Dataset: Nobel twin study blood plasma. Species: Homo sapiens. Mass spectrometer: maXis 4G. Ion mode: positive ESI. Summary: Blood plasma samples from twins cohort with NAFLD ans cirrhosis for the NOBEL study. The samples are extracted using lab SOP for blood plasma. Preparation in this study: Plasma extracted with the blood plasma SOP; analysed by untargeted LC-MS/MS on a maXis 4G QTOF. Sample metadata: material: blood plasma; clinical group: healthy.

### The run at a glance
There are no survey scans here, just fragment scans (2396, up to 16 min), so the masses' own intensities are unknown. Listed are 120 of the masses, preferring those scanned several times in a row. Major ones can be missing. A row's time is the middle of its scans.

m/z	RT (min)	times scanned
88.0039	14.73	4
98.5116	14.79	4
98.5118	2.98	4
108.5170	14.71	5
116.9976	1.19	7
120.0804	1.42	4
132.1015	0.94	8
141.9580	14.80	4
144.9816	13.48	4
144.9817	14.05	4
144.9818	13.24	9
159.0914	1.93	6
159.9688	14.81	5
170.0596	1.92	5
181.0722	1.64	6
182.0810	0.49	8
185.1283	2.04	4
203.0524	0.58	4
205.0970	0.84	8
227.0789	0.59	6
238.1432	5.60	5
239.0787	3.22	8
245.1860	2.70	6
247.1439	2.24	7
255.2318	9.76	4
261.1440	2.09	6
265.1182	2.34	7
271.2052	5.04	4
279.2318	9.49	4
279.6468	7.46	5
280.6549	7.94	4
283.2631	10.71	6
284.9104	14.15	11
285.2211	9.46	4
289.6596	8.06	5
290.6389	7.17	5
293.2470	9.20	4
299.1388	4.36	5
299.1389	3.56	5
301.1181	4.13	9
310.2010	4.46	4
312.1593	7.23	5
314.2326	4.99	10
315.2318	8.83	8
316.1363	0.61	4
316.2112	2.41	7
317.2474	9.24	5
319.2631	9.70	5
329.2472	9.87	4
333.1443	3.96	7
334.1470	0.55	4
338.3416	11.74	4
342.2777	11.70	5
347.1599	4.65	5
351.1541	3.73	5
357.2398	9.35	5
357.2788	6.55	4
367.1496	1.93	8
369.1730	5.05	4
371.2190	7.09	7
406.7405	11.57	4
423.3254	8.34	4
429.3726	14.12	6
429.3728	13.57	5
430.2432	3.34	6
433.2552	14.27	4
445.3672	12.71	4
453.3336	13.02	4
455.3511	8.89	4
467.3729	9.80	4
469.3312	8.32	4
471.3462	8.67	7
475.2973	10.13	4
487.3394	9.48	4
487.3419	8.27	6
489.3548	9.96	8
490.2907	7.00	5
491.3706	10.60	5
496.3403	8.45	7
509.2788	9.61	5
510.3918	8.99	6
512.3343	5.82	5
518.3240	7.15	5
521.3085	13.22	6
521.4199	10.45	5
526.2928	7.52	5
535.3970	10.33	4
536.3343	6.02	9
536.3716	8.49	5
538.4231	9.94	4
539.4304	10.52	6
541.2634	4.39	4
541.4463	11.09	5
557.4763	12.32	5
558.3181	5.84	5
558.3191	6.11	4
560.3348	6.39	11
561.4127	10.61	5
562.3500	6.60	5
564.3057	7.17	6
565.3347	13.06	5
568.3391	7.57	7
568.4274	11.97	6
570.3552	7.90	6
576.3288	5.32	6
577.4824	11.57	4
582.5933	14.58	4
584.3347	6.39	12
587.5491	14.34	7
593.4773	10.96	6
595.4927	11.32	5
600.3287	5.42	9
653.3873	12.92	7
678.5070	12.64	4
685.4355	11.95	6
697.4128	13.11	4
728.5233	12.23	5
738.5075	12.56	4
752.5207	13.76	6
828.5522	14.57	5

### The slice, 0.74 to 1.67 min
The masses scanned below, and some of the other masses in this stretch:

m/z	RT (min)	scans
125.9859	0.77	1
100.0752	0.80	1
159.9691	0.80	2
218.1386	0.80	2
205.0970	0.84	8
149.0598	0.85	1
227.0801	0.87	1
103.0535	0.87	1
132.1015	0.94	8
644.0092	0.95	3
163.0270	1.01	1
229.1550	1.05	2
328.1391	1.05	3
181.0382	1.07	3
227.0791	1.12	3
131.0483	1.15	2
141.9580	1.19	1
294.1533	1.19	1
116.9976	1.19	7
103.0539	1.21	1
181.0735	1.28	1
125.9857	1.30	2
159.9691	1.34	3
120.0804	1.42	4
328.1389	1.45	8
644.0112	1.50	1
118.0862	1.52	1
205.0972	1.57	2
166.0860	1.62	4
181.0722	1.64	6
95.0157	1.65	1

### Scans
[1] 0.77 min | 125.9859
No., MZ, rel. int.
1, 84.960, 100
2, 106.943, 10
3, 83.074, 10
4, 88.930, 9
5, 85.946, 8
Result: Reads as inorganic or metal-containing ion. (p = 0.65)

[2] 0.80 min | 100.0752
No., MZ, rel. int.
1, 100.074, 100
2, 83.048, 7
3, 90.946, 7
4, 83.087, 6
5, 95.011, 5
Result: Ion formula probably C5H10NO+. This scan alone may not settle the call.

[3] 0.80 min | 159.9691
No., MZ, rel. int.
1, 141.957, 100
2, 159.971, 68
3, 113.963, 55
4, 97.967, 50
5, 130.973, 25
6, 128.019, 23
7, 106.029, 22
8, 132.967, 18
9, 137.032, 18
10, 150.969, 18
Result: Ion formula probably C4H2NO4S+. This scan alone may not settle the call.

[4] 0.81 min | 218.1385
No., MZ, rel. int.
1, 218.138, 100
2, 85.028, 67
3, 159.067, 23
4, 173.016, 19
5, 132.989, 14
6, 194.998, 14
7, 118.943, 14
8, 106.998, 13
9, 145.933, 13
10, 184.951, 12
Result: The ion is C10H20NO4+.

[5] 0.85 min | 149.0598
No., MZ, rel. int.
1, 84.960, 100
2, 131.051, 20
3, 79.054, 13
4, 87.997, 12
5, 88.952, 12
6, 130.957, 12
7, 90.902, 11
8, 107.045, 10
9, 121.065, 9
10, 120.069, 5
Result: The ion is C9H9O2+. Much of the strong signal is not assigned to this ion.

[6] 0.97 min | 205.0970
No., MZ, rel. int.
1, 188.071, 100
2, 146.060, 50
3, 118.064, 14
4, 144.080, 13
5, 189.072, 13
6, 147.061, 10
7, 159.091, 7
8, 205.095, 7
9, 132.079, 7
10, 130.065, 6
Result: C11H13N2O2+; most likely C11H12N2O2 as [M+H]+. No structure assigned. This scan alone may not settle the call. (p = 0.87).
Fragment ions:
- 205.095 = C11H13N2O2+ (precursor)
- 188.071 = C11H10NO2+ (loss of NH3)
- 159.091 = C10H11N2+ (loss of CH2O2)
- 146.060 = C9H8NO+ (loss of C2H5NO)
- 144.080 = C10H10N+ (loss of CH3NO2)
- 130.065 = C9H8N+ (loss of C2H5NO2)
- 118.064 = C8H8N+ (loss of C3H5NO2)
Structure candidates for C11H12N2O2 [M+H]+, most likely first:
- Tryptophan, NC(Cc1c[nH]c2ccccc12)C(=O)O (0.32)
- 2-(1H-indol-3-ylmethylamino)acetic acid, O=C(O)CNCc1c[nH]c2ccccc12 (0.10)
- not listed (0.58)

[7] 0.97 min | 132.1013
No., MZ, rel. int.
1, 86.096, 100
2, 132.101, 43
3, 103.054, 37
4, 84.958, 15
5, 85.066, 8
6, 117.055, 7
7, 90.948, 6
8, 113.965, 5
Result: [M+H]+ of C6H13NO2; a weak lead is Leucine, CC(C)CC(N)C(=O)O or something close to it. (p = 0.59). Likely class: Carboxylic acids and derivatives.
Fragment ions:
- 132.101 = C6H14NO2+ (precursor)
- 86.096 = C5H12N+ (loss of CH2O2)
- 85.066 = C5H9O+ (loss of CH5NO)

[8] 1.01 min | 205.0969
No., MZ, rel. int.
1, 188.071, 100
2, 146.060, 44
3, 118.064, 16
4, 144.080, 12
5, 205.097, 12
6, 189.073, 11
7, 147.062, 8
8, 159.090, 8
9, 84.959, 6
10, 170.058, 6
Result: [M+H]+ of C11H12N2O2; best candidate, uncertain: 2-(1H-indol-3-ylmethylamino)acetic acid, O=C(O)CNCc1c[nH]c2ccccc12. This scan alone may not settle the call. (p = 0.53).
Fragment ions:
- 205.097 = C11H13N2O2+ (precursor)
- 188.071 = C11H10NO2+ (loss of NH3)
- 146.060 = C9H8NO+ (loss of C2H5NO)
- 144.080 = C10H10N+ (loss of CH3NO2)
Structure candidates for C11H12N2O2 [M+H]+, most likely first:
- 2-(1H-indol-3-ylmethylamino)acetic acid, O=C(O)CNCc1c[nH]c2ccccc12 (0.53)
- Tryptophan, NC(Cc1c[nH]c2ccccc12)C(=O)O (0.13)
- not listed (0.34)

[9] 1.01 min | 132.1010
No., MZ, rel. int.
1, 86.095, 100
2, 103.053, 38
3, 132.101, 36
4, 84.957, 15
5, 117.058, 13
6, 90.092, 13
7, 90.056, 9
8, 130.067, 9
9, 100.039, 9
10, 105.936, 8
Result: Losses from the precursor: CH2O2 to 86.095. Low-mass fragments fit 90.092 C4H12NO+.

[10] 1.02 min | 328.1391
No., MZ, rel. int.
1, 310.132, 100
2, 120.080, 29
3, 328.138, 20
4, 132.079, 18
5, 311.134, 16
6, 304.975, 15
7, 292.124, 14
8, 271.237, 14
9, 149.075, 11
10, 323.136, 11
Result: Ion formula probably C15H22NO7+.

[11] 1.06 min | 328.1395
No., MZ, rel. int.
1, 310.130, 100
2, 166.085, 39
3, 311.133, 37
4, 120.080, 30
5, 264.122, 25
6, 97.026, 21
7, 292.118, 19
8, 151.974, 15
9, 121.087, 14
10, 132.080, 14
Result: Ion formula probably C15H22NO7+.

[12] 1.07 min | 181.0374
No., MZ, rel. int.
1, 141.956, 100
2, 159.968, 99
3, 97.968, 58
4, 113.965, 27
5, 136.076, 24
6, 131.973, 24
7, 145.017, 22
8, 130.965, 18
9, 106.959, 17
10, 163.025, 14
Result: Reads as inorganic or metal-containing ion. (p = 0.80)

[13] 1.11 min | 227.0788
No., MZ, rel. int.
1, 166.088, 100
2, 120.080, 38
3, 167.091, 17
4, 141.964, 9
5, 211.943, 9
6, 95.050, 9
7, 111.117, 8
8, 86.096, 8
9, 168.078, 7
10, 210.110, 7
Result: The ion is C11H12N2NaO2+. Another ion of the same compound would help confirm this.

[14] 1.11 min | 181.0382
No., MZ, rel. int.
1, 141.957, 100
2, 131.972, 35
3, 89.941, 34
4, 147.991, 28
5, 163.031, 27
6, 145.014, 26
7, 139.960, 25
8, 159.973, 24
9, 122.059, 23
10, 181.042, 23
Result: Reads as inorganic or metal-containing ion. This scan alone may not settle the call. (p = 0.78)

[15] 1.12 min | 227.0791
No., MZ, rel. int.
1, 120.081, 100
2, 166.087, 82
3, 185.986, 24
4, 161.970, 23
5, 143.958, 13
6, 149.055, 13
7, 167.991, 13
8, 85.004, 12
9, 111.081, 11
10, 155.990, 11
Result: The ion is C11H12N2NaO2+. Another ion of the same compound would help confirm this.

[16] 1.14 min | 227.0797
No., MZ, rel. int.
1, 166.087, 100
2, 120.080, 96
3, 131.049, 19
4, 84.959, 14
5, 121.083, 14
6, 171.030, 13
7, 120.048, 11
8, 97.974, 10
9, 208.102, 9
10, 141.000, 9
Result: Ion formula probably C11H12N2NaO2+. Another ion of the same compound would help confirm this. (p = 0.66).
Fragment ions:
- 131.049 = C9H7O+ (loss of C2H5N2NaO)
- 120.080 = C8H10N+ (loss of C3H2NNaO2)

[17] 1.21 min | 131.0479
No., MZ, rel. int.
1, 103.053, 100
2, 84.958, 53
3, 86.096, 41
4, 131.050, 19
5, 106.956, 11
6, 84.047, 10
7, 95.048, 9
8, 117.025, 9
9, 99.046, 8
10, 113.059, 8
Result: Losses from the precursor: CO to 103.053.

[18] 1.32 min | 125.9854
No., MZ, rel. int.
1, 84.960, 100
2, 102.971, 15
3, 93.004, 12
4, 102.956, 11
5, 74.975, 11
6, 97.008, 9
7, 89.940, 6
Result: Likely calcium adduct ion: CaC3H4NO2+. This scan alone may not settle the call. (p = 0.78)

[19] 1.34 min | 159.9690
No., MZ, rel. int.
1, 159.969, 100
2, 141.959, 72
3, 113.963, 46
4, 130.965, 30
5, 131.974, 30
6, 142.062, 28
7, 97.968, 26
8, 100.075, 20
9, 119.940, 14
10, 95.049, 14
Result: Reads as inorganic or metal-containing ion. (p = 0.65)

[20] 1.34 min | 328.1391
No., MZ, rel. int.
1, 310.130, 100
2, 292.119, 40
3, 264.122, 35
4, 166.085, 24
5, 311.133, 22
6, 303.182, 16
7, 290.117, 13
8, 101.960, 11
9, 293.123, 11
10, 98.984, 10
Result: The ion is C15H22NO7+.

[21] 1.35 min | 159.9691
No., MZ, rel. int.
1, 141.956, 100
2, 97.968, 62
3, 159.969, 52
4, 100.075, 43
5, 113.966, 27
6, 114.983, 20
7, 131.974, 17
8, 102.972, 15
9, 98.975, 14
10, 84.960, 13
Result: Reads as inorganic or metal-containing ion. (p = 0.65)

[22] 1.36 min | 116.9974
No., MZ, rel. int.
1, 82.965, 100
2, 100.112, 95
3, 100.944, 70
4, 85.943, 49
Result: Reads as inorganic or metal-containing ion. (p = 0.65)

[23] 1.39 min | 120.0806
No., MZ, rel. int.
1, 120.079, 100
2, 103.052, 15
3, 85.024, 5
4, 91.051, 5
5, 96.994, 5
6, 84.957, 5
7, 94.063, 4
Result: The ion is C8H10N+.

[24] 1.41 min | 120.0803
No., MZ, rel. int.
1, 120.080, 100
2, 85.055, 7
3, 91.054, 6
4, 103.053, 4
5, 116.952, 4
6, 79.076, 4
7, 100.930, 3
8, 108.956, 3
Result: The ion is C8H10N+. This scan alone may not settle the call.

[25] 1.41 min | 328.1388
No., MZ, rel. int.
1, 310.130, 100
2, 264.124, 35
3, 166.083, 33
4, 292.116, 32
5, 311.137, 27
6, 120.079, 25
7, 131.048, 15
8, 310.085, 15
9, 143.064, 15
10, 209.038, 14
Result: The ion is C15H22NO7+.

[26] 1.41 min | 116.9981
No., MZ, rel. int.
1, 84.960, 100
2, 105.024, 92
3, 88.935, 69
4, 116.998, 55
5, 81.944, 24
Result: Reads as inorganic or metal-containing ion. (p = 0.65)

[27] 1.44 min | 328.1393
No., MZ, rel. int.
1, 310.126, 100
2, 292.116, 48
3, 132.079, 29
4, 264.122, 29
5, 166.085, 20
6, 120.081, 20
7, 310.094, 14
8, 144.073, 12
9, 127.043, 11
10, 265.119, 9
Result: C15H22NO7+; most likely C15H21NO7 as [M+H]+. No structure assigned.

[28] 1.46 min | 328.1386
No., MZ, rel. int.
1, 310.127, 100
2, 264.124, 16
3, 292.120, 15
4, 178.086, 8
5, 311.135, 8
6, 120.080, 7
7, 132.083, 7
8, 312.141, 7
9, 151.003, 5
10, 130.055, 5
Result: Ion formula probably C15H22NO7+. (p = 0.80).
Fragment ions:
- 310.127 = C15H20NO6+ (loss of H2O)
- 178.086 = C10H12NO2+ (loss of C5H10O5)
- 120.080 = C8H10N+

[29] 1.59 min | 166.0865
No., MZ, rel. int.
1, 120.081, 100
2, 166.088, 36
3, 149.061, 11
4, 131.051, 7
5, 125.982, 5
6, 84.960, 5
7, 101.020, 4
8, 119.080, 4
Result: [M+H]+ of C9H11NO2, probably Phenylalanine, NC(Cc1ccccc1)C(=O)O. This scan alone may not settle the call. (p = 0.77).
Fragment ions:
- 166.088 = C9H12NO2+ (precursor)
- 120.081 = C8H10N+ phenylalanine immonium
Structure candidates for C9H11NO2 [M+H]+, most likely first:
- Phenylalanine, NC(Cc1ccccc1)C(=O)O (0.77)
- not listed (0.23)

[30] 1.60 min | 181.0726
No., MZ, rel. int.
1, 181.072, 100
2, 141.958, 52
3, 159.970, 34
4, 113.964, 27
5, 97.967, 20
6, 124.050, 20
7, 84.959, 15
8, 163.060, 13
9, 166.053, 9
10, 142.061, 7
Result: Reads as inorganic or metal-containing ion. (p = 0.80)

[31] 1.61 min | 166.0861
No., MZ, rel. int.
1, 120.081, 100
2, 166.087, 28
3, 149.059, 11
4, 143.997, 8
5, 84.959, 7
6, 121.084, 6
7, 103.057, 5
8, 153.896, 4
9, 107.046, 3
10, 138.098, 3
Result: [M+H]+ of C9H11NO2, probably Phenylalanine, NC(Cc1ccccc1)C(=O)O. This scan alone may not settle the call. (p = 0.78).
Fragment ions:
- 166.087 = C9H12NO2+ (precursor)
- 149.059 = C9H9O2+ (loss of NH3)
- 120.081 = C8H10N+ phenylalanine immonium
Structure candidates for C9H11NO2 [M+H]+, most likely first:
- Phenylalanine, NC(Cc1ccccc1)C(=O)O (0.78)
- not listed (0.22)

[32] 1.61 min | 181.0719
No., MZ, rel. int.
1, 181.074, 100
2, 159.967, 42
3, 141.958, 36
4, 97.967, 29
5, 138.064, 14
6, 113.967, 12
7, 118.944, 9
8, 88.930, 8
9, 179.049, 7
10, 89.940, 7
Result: Unknown.

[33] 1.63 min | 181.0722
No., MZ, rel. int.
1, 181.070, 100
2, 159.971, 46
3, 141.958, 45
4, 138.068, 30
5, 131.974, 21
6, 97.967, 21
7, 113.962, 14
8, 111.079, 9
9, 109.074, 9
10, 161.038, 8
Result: The ion is C7H9N4O2+. This scan alone may not settle the call. Much of the strong signal is not assigned to this ion.

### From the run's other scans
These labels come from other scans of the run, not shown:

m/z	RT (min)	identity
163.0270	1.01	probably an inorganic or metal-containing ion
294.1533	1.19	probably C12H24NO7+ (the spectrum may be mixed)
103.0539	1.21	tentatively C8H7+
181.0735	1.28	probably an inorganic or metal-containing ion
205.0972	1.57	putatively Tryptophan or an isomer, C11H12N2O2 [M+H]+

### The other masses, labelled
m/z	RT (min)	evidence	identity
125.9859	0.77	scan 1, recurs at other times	probably an inorganic or metal-containing ion (perhaps background, or a peak's tail)
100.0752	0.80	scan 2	tentatively C5H10NO+
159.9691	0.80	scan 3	tentatively C4H2NO4S+
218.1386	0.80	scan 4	probably C10H20NO4+
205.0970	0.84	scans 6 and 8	tentatively 2-(1H-indol-3-ylmethylamino)acetic acid, C11H12N2O2 [M+H]+
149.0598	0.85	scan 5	probably C9H9O2+ (the spectrum may be mixed)
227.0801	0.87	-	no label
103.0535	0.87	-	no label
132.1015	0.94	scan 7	tentatively Leucine or an isomer, C6H13NO2 [M+H]+
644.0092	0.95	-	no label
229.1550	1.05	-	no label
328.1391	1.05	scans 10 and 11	tentatively C15H22NO7+
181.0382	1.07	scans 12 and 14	probably an inorganic or metal-containing ion
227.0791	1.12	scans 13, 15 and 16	probably C11H12N2NaO2+
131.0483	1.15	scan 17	no label
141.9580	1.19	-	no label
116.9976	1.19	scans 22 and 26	probably an inorganic or metal-containing ion
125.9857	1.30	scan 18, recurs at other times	probably a calcium adduct ion (perhaps background, or a peak's tail)
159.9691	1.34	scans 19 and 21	probably an inorganic or metal-containing ion
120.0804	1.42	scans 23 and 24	probably C8H10N+
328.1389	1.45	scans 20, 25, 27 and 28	probably C15H21NO7 [M+H]+
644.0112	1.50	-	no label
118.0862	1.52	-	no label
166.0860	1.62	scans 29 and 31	likely Phenylalanine, C9H11NO2 [M+H]+
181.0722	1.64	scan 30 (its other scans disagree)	probably an inorganic or metal-containing ion
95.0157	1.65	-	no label